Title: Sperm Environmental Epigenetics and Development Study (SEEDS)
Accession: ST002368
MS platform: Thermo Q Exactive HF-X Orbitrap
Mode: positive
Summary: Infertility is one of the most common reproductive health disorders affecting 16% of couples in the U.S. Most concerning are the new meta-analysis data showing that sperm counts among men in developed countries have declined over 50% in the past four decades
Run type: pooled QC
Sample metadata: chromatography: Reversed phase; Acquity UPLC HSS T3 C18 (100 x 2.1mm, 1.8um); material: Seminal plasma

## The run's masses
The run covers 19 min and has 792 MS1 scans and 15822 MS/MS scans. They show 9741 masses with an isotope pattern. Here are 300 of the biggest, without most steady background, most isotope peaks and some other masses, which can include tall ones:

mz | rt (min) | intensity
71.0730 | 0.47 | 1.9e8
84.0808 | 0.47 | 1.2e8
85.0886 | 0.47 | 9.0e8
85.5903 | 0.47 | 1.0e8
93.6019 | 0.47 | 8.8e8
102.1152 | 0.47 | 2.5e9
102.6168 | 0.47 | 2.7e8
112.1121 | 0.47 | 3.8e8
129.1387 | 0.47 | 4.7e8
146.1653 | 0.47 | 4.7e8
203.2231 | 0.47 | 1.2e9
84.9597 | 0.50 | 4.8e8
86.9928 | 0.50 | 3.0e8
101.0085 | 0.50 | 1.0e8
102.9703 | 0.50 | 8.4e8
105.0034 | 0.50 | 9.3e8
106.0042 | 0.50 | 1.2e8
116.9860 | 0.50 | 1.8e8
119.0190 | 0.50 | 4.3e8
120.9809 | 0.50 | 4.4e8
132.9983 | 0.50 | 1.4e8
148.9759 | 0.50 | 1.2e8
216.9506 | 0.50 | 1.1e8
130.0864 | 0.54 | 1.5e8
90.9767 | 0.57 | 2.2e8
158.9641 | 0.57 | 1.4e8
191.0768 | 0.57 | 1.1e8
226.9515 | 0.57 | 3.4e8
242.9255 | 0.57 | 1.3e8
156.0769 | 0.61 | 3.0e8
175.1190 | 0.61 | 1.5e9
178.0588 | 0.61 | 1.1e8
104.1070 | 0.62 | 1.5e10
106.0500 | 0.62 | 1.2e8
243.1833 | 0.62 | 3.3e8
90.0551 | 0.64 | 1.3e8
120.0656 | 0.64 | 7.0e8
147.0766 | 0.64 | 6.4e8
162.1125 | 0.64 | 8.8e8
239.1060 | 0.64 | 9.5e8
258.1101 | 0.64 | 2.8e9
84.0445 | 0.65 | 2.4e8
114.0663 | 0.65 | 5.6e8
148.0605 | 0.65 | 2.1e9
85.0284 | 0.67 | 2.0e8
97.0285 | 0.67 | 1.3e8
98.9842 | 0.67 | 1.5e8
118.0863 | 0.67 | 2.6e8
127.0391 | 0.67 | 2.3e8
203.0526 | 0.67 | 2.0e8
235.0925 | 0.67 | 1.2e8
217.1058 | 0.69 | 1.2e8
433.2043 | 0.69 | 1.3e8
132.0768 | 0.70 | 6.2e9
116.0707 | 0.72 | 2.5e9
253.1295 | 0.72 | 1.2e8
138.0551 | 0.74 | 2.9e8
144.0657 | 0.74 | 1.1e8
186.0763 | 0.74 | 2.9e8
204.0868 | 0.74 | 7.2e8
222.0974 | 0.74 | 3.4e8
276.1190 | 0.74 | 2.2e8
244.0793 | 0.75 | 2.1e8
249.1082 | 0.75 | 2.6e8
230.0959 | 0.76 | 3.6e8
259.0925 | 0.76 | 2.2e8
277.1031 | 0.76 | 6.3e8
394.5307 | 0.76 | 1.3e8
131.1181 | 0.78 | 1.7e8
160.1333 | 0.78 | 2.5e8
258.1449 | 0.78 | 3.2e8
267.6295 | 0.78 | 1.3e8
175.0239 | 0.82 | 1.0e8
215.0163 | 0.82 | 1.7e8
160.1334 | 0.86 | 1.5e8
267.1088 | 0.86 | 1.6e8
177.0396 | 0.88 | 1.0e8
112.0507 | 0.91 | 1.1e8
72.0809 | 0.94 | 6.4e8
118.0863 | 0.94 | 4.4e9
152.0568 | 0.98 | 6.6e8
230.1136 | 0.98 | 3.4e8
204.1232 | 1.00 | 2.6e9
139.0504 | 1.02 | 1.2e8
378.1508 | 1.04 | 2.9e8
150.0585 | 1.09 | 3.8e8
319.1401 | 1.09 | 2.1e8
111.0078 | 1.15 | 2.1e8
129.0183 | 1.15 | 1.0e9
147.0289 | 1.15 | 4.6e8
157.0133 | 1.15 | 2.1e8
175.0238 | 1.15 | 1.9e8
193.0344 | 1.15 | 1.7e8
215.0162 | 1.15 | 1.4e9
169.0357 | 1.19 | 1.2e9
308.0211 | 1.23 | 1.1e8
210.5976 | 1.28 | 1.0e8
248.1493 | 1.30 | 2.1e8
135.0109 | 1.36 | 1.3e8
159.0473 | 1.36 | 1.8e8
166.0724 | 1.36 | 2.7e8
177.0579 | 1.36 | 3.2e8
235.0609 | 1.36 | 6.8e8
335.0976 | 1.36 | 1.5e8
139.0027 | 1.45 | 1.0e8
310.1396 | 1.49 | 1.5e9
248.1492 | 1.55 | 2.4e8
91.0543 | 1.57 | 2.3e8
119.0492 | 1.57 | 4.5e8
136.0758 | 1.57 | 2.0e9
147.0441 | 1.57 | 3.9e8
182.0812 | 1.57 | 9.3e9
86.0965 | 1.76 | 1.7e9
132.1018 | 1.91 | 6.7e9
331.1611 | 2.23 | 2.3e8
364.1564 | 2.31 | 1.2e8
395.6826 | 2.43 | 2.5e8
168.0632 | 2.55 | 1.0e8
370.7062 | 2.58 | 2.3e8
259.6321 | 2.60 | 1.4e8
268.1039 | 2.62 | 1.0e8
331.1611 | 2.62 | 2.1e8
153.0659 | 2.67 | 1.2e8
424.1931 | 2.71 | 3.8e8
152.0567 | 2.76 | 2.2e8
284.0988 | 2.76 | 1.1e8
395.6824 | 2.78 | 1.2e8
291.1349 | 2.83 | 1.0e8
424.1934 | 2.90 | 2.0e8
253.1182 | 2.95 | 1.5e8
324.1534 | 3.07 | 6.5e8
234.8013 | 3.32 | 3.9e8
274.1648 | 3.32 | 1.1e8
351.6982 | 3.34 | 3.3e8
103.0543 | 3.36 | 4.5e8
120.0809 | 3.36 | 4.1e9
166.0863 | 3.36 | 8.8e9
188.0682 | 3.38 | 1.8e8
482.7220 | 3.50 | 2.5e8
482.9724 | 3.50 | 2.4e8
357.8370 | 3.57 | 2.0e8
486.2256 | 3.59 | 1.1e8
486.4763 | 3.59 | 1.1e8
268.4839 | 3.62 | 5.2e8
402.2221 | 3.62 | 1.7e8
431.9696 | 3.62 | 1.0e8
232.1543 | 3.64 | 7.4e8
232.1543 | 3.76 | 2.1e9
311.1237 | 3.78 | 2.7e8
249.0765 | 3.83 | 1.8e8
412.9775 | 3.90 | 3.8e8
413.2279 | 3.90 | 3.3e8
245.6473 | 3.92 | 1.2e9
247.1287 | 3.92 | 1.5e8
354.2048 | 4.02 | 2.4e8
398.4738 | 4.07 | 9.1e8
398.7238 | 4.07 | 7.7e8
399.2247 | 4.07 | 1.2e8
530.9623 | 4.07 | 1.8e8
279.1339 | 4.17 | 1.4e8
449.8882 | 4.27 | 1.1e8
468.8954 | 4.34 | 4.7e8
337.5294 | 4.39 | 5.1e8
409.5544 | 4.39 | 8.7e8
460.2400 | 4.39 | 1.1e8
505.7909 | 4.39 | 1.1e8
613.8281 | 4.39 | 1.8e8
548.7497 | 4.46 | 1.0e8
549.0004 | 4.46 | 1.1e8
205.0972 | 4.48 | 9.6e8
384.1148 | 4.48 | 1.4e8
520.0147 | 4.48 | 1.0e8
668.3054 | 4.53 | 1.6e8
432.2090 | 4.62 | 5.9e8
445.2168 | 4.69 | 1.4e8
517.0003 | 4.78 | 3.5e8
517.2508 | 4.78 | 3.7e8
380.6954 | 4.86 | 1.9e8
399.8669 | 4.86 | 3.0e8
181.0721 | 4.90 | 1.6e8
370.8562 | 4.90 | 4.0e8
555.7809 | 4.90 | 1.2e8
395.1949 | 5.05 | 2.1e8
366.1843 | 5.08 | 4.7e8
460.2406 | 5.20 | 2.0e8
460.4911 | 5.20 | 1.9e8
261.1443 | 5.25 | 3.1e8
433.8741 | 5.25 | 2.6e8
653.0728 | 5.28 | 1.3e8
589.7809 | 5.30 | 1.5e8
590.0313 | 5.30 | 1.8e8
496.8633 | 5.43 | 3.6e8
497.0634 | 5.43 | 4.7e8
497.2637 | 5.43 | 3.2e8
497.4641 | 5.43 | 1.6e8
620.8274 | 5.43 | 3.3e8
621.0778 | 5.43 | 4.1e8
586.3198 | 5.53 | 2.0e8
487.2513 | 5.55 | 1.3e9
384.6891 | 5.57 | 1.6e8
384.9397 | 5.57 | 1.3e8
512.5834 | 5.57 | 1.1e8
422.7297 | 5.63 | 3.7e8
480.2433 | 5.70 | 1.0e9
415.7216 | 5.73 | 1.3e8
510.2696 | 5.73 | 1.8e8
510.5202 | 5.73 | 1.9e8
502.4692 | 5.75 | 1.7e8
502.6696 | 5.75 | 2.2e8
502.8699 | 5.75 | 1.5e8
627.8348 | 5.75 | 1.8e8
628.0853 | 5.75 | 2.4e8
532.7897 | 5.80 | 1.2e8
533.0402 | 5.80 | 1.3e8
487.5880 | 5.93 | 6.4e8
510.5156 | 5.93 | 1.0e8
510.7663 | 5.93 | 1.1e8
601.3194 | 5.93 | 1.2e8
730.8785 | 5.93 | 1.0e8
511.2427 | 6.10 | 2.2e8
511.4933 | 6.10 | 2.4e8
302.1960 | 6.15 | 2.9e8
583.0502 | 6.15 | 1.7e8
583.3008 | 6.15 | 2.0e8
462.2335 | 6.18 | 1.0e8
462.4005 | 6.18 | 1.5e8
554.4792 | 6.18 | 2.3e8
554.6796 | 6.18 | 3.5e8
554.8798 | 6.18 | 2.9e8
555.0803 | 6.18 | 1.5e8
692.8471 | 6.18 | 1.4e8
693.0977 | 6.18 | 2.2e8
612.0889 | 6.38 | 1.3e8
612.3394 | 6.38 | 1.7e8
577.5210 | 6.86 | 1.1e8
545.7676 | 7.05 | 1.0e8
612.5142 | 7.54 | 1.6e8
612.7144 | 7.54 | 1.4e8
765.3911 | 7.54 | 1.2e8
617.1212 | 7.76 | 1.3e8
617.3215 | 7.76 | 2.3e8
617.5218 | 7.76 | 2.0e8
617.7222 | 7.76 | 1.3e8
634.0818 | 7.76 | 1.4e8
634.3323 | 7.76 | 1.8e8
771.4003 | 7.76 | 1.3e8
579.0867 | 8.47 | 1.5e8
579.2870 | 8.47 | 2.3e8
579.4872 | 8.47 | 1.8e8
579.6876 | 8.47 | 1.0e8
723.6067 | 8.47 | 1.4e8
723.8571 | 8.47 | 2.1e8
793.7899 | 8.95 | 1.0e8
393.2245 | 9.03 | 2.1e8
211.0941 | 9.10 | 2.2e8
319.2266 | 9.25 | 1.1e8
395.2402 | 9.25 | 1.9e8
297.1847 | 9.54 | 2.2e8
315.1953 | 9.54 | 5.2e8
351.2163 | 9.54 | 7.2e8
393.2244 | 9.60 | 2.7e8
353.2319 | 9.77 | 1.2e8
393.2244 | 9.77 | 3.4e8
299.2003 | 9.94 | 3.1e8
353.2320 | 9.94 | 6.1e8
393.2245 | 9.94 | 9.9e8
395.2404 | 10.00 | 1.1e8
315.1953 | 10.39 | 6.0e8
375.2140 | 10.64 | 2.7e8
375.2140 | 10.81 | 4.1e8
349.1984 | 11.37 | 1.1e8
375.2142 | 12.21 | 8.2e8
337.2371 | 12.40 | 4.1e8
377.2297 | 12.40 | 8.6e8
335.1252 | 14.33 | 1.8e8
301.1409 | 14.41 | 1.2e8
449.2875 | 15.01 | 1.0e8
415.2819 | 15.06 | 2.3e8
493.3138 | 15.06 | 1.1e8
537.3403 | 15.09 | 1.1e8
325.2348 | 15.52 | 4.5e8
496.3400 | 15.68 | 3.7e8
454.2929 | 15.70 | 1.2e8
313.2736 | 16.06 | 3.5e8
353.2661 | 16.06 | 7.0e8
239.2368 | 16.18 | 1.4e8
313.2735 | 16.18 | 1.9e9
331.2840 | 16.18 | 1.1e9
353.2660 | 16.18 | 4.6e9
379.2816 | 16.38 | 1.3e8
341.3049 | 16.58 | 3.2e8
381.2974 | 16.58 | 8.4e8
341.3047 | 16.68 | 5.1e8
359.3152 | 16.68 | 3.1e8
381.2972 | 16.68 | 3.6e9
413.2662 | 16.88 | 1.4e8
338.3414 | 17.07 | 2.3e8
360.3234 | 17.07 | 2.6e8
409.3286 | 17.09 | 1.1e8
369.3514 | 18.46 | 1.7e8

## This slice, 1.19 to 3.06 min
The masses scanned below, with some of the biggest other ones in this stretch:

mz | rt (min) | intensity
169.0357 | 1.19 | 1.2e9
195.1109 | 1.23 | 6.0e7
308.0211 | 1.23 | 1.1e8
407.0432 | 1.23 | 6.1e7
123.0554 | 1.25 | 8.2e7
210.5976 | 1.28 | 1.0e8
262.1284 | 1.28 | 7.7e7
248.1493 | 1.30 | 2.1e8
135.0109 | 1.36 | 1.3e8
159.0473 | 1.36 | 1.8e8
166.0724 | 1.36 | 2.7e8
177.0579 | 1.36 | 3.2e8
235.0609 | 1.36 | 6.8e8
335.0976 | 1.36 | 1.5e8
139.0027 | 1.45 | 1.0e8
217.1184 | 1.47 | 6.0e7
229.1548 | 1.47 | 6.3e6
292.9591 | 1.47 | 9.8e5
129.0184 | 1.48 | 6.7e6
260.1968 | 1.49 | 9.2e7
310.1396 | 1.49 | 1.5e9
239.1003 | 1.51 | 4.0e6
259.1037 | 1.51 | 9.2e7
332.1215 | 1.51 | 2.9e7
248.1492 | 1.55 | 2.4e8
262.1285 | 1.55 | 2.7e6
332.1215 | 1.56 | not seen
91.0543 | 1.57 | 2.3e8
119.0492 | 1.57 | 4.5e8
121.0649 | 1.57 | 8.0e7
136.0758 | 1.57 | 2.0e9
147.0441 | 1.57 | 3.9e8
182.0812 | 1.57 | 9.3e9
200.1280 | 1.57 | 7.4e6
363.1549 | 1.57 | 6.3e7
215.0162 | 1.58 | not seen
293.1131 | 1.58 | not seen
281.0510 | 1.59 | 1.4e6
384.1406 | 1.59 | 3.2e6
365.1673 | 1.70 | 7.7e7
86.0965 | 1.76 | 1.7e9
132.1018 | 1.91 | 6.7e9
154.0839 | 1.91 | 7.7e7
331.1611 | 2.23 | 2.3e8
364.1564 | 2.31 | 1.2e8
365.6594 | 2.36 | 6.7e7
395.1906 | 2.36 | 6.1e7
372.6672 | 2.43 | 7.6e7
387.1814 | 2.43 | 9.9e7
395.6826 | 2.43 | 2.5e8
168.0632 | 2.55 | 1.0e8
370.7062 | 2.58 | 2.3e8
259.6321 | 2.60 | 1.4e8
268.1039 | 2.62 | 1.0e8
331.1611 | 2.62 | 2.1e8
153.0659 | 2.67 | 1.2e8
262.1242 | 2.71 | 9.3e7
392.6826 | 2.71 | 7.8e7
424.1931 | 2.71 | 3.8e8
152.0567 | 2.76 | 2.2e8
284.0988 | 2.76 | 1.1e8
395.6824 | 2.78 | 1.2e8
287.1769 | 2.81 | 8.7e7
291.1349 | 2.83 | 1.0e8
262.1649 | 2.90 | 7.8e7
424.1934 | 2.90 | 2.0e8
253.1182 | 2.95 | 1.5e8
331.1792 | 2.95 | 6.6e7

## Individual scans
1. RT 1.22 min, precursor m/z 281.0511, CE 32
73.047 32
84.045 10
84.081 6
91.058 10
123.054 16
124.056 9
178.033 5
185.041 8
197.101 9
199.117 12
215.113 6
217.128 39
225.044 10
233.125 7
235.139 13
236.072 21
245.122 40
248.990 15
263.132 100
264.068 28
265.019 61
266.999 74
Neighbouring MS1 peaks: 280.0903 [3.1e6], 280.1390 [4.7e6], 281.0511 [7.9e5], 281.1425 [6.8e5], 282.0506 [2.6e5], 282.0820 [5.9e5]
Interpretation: Likely siloxane background ion. A better scan would help confirm this.

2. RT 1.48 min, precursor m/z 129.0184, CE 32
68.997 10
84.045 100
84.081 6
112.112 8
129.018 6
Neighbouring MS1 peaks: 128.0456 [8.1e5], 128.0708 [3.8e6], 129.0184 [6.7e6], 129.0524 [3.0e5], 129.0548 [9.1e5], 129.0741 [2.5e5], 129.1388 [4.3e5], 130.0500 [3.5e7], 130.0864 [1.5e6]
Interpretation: The ion is C5H5O4+. This ion alone may not settle the call. Much of the strong signal is not assigned to this ion.

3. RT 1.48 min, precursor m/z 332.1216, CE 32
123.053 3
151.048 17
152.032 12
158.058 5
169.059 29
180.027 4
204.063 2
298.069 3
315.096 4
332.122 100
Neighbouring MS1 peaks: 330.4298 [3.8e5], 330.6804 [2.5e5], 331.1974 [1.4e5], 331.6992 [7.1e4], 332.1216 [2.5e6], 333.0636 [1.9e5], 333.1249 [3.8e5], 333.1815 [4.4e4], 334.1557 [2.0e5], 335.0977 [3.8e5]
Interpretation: Likely tyrosylglutamine, NC(=O)CCC(NC(=O)C(N)Cc1ccc(O)cc1)C(=O)O or a close isomer (C14H19N3O5, [M+Na]+).
Peak assignments: m/z 123.053 C4H8N2NaO+ | m/z 151.048 C5H8N2NaO2+ | m/z 152.032 C5H7NNaO3+ | m/z 158.058 C8H9NNaO+ | m/z 169.059 C5H10N2NaO3+ | m/z 180.027 C6H7NNaO4+ | m/z 204.063 C9H11NNaO3+ | m/z 315.096 C14H16N2NaO5+ | m/z 332.122 C14H19N3NaO5+ precursor

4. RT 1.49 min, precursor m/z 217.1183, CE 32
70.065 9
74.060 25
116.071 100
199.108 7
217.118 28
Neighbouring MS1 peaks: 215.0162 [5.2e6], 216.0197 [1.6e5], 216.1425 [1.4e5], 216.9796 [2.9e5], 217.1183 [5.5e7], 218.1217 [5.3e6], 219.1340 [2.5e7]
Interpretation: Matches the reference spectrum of H-thr-pro-oh. Formula C9H16N2O4, ion [M+H]+, structure CC(O)C(N)C(=O)N1CCCC1C(=O)O.
Peak assignments: m/z 70.065 C4H8N+ pyrrolinium (proline/pyrrolidine immonium) | m/z 74.060 C3H8NO+ | m/z 116.071 C5H10NO2+ from *N1CCCC1C(=O)O | m/z 199.108 C9H15N2O3+ | m/z 217.118 C9H17N2O4+ precursor

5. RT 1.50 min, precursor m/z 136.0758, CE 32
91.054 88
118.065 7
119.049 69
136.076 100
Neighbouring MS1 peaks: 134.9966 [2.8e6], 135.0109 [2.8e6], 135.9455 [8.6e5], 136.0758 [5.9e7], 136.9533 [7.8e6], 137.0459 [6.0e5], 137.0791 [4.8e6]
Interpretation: The ion is C8H10NO+. May be an in-source fragment.
Peak assignments: m/z 91.054 C7H7+ | m/z 118.065 C8H8N+ | m/z 119.049 C8H7O+ | m/z 136.076 C8H10NO+ precursor

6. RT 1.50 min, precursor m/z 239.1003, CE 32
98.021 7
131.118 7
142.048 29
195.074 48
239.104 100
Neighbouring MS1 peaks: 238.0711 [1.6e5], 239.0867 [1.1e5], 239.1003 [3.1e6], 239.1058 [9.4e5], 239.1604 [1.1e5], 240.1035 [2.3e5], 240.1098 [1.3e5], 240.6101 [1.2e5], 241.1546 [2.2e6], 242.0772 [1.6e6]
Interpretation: Comes out with scan 4, and together they fit one molecule, C9H16N2O4, as [M+H]+ there and [M+Na]+ here. Without that clue: Formula candidates: C9H16N2NaO4+ 0.42. Small ions: 131.118 C6H15N2O+.

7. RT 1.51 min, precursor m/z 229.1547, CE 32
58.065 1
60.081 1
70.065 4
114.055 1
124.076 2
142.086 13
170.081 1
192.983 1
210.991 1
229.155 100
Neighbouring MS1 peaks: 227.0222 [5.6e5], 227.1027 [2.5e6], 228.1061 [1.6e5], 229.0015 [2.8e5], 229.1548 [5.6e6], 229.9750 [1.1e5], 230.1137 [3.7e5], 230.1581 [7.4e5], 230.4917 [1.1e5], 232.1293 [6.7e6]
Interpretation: [M]+ of C11H21N2O3, probably Tmap, CC(C(=O)N1CCCC1C(=O)[O-])[N+](C)(C)C.
Chance of each structure for C11H20N2O3 [M]+: 0.70 Tmap, CC(C(=O)N1CCCC1C(=O)[O-])[N+](C)(C)C | 0.30 none of these
Peak assignments: m/z 58.065 C3H8N+ | m/z 60.081 C3H10N+ protonated trimethylamine | m/z 70.065 C4H8N+ pyrrolinium (proline/pyrrolidine immonium) | m/z 114.055 C5H8NO2+ | m/z 124.076 C7H10NO+ | m/z 142.086 C7H12NO2+ | m/z 170.081 C8H12NO3+ | m/z 229.155 C11H21N2O3+ precursor

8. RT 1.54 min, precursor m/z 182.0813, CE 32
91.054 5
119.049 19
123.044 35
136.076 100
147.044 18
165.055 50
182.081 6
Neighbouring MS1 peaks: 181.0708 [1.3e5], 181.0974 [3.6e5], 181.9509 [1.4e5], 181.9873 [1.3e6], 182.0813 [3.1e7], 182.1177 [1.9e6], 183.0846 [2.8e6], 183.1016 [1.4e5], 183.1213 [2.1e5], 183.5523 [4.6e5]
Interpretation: Level 2: Tyrosine | C9H11NO3 | [M+H]+ | NC(Cc1ccc(O)cc1)C(=O)O.
Peak assignments: m/z 91.054 C7H7+ | m/z 119.049 C8H7O+ | m/z 123.044 C7H7O2+ | m/z 136.076 C8H10NO+ | m/z 147.044 C9H7O2+ | m/z 165.055 C9H9O3+ | m/z 182.081 C9H12NO3+ precursor

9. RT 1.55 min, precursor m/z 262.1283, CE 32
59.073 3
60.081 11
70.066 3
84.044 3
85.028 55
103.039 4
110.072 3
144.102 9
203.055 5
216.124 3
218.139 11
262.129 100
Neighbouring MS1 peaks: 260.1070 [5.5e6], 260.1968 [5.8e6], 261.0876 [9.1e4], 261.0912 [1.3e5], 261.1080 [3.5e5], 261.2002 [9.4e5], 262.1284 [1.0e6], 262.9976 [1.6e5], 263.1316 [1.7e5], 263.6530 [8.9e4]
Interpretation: CAR 4:1;O2, C11H19NO6, [M+H]+; acylcarnitine by its class-specific fragments.
Peak assignments: m/z 60.081 C3H10N+ | m/z 70.066 C4H8N+ | m/z 84.044 C4H6NO+ | m/z 85.028 C4H5O2+ | m/z 103.039 C4H7O3+ | m/z 144.102 C7H14NO2+ | m/z 203.055 C8H11O6+ | m/z 218.139 C10H20NO4+ | m/z 262.129 C11H20NO6+ precursor

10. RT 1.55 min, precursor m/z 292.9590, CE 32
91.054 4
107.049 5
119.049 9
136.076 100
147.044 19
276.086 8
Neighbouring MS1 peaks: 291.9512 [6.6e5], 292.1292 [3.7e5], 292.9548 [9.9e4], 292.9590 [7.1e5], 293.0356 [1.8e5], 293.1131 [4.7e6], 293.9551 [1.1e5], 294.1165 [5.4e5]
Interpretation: Likely inorganic or metal-containing ion. A better scan would help confirm this. The spectrum may be mixed.

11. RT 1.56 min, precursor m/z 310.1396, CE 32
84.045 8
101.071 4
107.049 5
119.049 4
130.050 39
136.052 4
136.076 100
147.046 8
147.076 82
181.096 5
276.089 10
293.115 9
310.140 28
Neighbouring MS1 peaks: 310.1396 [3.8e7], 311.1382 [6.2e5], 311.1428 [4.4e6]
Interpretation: Appears at about the same time as scan 3, and the two masses fit one molecule, C14H19N3O5, as [M+Na]+ there and [M+H]+ here. So this ion is probably C14H20N3O5+.
Peak assignments: m/z 84.045 C4H6NO+ | m/z 101.071 C4H9N2O+ | m/z 107.049 C7H7O+ | m/z 119.049 C8H7O+ | m/z 130.050 C5H8NO3+ | m/z 136.076 C8H10NO+ | m/z 147.076 C5H11N2O3+ | m/z 181.096 C9H13N2O2+ | m/z 310.140 C14H20N3O5+ precursor

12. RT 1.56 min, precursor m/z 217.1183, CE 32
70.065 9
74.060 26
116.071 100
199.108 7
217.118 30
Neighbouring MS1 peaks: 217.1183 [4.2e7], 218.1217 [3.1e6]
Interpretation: C9H16N2O4, seen as [M+H]+. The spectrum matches H-thr-pro-oh, C1CCC(C(=O)O)N1C(=O)C(N)C(C)O (MSI level 2).
Peak assignments: m/z 70.065 C4H8N+ pyrrolinium (proline/pyrrolidine immonium) | m/z 74.060 C3H8NO+ | m/z 116.071 C5H10NO2+ from *N1CCCC1C(=O)O | m/z 199.108 C9H15N2O3+ | m/z 217.118 C9H17N2O4+ precursor

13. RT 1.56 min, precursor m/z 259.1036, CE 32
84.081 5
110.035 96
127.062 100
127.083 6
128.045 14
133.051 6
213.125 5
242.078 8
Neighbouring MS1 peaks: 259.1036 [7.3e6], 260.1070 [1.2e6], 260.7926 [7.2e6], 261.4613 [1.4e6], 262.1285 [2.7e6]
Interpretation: Neutral formula C9H14N4O5 ([M+H]+); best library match Acadesine, SMILES N=C(O)c1ncn(C2OC(CO)C(O)C2O)c1N.
Peak assignments: m/z 110.035 C4H4N3O+ | m/z 127.062 C4H7N4O+ from *n1cnc(C(=N)O)c1N | m/z 128.045 C4H6N3O2+ | m/z 242.078 C9H12N3O5+

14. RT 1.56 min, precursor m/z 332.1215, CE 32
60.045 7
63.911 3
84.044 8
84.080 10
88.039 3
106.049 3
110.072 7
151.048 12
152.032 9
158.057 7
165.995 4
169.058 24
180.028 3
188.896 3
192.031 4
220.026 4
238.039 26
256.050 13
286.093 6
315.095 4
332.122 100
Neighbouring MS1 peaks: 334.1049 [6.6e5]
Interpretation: The ion is C14H19N3NaO5+. Class: Carboxylic acids and derivatives.
Peak assignments: m/z 60.045 C2H6NO+ | m/z 84.044 C4H6NO+ | m/z 84.080 C5H10N+ | m/z 88.039 C3H6NO2+ | m/z 106.049 C3H8NO3+ | m/z 110.072 C5H8N3+ | m/z 151.048 C5H8N2NaO2+ | m/z 152.032 C5H7NNaO3+ | m/z 169.058 C5H10N2NaO3+ | m/z 180.028 C6H7NNaO4+ | m/z 286.093 C13H15N2NaO4+• | m/z 315.095 C14H16N2NaO5+ | m/z 332.122 C14H19N3NaO5+ precursor

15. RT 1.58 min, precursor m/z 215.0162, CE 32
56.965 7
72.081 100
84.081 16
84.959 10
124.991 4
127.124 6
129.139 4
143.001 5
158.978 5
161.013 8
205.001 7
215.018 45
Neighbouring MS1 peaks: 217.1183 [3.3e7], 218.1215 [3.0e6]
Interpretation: Likely inorganic or metal-containing ion. A better scan would help confirm this.

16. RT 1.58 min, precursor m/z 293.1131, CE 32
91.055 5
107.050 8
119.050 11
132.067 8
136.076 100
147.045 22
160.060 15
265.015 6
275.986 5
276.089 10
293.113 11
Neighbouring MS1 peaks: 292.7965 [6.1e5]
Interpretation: Ion C14H17N2O5+, likely [M+H]+ of C14H16N2O5; structure open. Class: Carboxylic acids and derivatives.
Chance of each structure: 0.14 NC(Cc1ccc(O)cc1)C(=O)N1C(=O)CCC1C(=O)O as [M+H]+ (in silico) | 0.12 tyrosylglutamic acid, NC(Cc1ccc(O)cc1)C(=O)NC(CCC(=O)O)C(=O)O as [M+H-H2O]+ | 0.74 none of these
Peak assignments: m/z 91.055 C7H7+ | m/z 107.050 C7H7O+ | m/z 119.050 C8H7O+ | m/z 136.076 C8H10NO+ | m/z 147.045 C9H7O2+ | m/z 160.060 C6H10NO4+ | m/z 293.113 C14H17N2O5+ precursor

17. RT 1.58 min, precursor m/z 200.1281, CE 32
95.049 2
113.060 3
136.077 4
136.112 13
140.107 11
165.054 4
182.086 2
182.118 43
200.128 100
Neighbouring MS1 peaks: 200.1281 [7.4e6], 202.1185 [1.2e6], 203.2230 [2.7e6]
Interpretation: Ion C10H18NO3+, likely [M+H]+ of C10H17NO3; structure open.
Chance of each structure for C10H17NO3 [M+H]+: 0.15 O=C(O)CC1(O)CCN2CCCC2C1 | 0.85 none of these
Peak assignments: m/z 95.049 C6H7O+ | m/z 113.060 C6H9O2+ | m/z 136.077 C8H10NO+ | m/z 136.112 C9H14N+ | m/z 140.107 C8H14NO+ | m/z 182.118 C10H16NO2+ | m/z 200.128 C10H18NO3+ precursor

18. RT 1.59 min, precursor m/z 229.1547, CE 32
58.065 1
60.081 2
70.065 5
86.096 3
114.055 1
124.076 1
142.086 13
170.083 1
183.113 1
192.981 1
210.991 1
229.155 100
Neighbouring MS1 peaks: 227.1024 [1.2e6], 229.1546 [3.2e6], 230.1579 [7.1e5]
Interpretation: [M]+ of C11H21N2O3; best candidate, uncertain: Tmap, CC(C(=O)N1CCCC1C(=O)[O-])[N+](C)(C)C. Class: Carboxylic acids and derivatives.
Chance of each structure for C11H20N2O3 [M]+: 0.69 Tmap, CC(C(=O)N1CCCC1C(=O)[O-])[N+](C)(C)C | 0.31 none of these
Peak assignments: m/z 58.065 C3H8N+ | m/z 60.081 C3H10N+ | m/z 70.065 C4H8N+ | m/z 86.096 C5H12N+ | m/z 114.055 C5H8NO2+ | m/z 124.076 C7H10NO+ | m/z 142.086 C7H12NO2+ | m/z 183.113 C9H15N2O2+ | m/z 229.155 C11H21N2O3+ precursor

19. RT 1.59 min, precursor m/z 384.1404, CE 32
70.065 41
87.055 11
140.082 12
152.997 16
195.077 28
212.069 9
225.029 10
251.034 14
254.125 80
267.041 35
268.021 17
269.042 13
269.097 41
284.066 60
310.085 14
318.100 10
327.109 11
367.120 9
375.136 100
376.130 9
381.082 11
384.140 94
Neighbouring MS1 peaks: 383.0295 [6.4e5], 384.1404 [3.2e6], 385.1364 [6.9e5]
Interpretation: Small ions: 140.082 C6H10N3O+, 87.055 C3H7N2O+, 70.065 C4H8N+. Possible markers: 70.065 (proline immonium).

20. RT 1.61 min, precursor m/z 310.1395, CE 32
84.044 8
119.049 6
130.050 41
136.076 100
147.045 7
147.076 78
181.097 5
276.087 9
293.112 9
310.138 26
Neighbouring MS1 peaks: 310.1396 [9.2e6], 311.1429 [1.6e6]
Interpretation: Comes out with scan 3, and together they fit one molecule, C14H19N3O5, as [M+Na]+ there and [M+H]+ here. Likely tyrosylglutamine, NC(=O)CCC(NC(=O)C(N)Cc1ccc(O)cc1)C(=O)O or a close isomer (C14H19N3O5, [M+H]+).
Peak assignments: m/z 84.044 C4H6NO+ | m/z 119.049 C8H7O+ | m/z 130.050 C5H8NO3+ | m/z 136.076 C8H10NO+ | m/z 147.076 C5H11N2O3+ | m/z 181.097 C9H13N2O2+ | m/z 310.138 C14H20N3O5+ precursor

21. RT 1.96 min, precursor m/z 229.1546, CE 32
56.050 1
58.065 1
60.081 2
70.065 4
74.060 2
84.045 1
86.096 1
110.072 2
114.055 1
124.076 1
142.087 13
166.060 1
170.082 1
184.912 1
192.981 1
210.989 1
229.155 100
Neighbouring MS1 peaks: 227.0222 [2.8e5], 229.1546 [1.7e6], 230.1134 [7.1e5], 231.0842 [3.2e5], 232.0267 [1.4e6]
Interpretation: The ion is C11H21N2O3+.
Peak assignments: m/z 56.050 C3H6N+ | m/z 58.065 C3H8N+ | m/z 60.081 C3H10N+ | m/z 70.065 C4H8N+ | m/z 74.060 C3H8NO+ | m/z 84.045 C4H6NO+ | m/z 86.096 C5H12N+ | m/z 114.055 C5H8NO2+ | m/z 124.076 C7H10NO+ | m/z 142.087 C7H12NO2+ | m/z 170.082 C8H12NO3+ | m/z 229.155 C11H21N2O3+ precursor

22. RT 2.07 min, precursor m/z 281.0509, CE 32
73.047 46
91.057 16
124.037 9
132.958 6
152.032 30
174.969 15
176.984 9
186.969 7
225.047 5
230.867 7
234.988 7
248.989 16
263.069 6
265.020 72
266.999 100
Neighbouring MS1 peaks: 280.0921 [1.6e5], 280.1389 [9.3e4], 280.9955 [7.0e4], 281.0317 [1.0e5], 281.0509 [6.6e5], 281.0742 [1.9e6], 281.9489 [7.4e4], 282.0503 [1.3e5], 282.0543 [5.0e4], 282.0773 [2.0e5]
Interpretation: Likely siloxane background ion. The spectrum may be mixed.

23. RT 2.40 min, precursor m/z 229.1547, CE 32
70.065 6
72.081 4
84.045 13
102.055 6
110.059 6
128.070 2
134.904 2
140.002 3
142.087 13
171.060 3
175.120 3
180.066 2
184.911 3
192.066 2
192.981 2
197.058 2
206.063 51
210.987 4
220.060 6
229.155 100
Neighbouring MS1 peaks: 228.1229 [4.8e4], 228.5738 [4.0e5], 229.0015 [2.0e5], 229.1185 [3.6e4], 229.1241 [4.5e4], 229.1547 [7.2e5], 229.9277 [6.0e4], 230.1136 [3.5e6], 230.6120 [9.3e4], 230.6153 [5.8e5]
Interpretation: The ion is C11H21N2O3+. A better scan would help confirm this. The spectrum may be mixed.

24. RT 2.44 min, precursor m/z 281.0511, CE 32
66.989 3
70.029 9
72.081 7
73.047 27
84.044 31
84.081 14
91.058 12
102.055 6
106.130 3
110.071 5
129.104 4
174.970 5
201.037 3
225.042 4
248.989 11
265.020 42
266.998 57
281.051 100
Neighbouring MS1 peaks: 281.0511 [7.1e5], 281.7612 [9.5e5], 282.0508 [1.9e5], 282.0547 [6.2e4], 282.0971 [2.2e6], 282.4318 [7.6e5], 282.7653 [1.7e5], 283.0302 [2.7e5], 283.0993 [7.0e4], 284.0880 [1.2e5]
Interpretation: Likely siloxane background ion. The spectrum may be mixed.

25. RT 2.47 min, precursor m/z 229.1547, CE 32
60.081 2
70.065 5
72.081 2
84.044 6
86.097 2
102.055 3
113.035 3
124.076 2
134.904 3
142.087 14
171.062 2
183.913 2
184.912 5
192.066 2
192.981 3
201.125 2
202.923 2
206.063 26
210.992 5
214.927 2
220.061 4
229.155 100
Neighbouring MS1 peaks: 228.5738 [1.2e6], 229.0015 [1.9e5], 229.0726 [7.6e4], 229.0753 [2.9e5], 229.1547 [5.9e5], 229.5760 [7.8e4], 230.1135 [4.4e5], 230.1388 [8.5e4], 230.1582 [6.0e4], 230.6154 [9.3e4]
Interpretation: The ion is C11H21N2O3+. A better scan would help confirm this. The spectrum may be mixed.

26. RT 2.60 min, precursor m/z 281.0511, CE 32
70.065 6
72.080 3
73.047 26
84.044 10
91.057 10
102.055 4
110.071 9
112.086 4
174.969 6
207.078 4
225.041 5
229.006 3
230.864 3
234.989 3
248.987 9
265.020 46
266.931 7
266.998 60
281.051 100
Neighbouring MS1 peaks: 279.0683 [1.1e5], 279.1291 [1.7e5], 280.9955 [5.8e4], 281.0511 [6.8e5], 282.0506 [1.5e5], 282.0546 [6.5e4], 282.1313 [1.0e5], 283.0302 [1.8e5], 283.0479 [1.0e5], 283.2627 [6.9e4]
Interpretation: Likely siloxane background ion.

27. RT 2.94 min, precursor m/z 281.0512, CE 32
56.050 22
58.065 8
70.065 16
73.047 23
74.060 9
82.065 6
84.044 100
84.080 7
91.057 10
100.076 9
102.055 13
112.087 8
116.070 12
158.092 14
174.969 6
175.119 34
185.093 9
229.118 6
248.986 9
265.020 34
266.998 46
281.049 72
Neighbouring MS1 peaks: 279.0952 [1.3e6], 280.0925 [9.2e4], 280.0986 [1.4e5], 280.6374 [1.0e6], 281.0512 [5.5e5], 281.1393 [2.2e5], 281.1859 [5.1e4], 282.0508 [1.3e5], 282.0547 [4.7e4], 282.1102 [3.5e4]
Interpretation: Likely siloxane background ion. A better scan would help confirm this. The spectrum may be mixed.

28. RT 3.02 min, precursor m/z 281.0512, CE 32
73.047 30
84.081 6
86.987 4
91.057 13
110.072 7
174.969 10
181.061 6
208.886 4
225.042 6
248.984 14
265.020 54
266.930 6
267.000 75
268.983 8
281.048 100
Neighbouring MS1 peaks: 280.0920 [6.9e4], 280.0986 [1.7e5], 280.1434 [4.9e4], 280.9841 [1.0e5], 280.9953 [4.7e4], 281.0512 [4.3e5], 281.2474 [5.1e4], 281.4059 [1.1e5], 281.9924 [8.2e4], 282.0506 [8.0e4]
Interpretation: Likely siloxane background ion.

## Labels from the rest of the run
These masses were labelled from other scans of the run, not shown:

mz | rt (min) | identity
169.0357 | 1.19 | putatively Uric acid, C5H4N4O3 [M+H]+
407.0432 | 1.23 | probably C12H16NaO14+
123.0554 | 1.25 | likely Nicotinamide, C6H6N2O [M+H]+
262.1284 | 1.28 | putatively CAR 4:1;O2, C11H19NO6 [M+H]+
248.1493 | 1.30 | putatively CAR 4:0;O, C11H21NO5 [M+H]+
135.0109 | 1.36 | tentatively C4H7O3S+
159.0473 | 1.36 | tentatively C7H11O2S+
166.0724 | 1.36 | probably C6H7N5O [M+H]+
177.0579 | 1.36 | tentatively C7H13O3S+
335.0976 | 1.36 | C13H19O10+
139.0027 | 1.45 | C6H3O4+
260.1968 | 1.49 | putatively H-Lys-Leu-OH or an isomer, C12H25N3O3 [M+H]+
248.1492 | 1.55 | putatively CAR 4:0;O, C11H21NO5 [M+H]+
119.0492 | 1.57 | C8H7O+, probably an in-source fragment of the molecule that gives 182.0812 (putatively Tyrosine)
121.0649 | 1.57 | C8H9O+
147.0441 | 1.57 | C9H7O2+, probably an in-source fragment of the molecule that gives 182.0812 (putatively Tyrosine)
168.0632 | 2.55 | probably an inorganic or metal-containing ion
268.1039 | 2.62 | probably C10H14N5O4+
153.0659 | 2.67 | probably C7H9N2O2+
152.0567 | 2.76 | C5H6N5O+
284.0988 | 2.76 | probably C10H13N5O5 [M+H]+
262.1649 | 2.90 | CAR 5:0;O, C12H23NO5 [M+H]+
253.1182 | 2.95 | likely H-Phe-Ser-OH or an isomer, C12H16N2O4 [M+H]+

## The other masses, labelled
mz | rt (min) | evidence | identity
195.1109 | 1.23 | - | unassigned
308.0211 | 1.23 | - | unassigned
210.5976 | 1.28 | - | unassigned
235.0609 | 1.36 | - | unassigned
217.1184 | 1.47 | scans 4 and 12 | putatively H-thr-pro-oh, C9H16N2O4 [M+H]+
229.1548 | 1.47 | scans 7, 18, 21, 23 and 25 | likely Tmap, C11H21N2O3 [M]+
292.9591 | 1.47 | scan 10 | probably an inorganic or metal-containing ion
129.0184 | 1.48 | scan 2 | probably C5H5O4+ (the spectrum may be mixed)
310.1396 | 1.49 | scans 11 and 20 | likely tyrosylglutamine or an isomer, C14H19N3O5 [M+H]+
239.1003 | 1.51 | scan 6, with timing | probably [M+Na]+ of the molecule that gives 217.1184 (putatively H-thr-pro-oh)
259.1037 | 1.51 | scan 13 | putatively Acadesine, C9H14N4O5 [M+H]+
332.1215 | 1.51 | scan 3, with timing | probably [M+Na]+ of the molecule that gives 310.1396 (likely tyrosylglutamine or an isomer)
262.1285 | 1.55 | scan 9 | CAR 4:1;O2, C11H19NO6 [M+H]+
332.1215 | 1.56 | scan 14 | C14H19N3NaO5+ (not in the survey scan, so doubtful)
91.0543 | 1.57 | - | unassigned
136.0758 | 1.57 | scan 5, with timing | C8H10NO+, probably an in-source fragment of the molecule that gives 182.0812 (putatively Tyrosine)
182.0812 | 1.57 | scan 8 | putatively Tyrosine, C9H11NO3 [M+H]+
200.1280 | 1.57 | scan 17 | probably C10H17NO3 [M+H]+
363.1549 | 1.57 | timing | probably [2M+H]+ of the molecule that gives 182.0812 (putatively Tyrosine)
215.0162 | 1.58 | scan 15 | probably an inorganic or metal-containing ion (not in the survey scan, so doubtful)
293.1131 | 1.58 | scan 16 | probably C14H16N2O5 [M+H]+ (not in the survey scan, so doubtful)
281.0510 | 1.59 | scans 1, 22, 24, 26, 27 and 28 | probably a siloxane background ion
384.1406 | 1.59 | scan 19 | unassigned
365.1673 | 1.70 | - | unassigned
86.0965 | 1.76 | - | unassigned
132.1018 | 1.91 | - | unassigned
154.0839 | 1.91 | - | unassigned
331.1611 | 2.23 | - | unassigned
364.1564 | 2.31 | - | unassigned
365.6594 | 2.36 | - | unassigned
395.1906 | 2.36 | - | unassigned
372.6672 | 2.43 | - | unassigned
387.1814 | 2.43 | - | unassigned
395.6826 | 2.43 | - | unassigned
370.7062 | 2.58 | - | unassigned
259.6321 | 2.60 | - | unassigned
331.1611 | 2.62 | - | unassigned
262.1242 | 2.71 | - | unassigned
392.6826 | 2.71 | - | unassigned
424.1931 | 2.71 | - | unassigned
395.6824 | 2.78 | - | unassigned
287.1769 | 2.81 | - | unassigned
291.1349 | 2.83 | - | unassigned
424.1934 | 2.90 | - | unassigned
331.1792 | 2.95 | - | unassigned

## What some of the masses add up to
- At 1.47 min, 2 masses probably come from one molecule, putatively H-thr-pro-oh (C9H16N2O4): 217.1184 [M+H]+ and 239.1003 [M+Na]+.
- At 1.49 min, 2 masses probably come from one molecule, likely tyrosylglutamine or an isomer (C14H19N3O5): 310.1396 [M+H]+ and 332.1215 [M+Na]+.
- At 1.57 min, 5 masses probably come from one molecule, putatively Tyrosine (C9H11NO3): 182.0812 [M+H]+, 363.1549 [2M+H]+, 119.0492 fragment, 136.0758 fragment and 147.0441 fragment.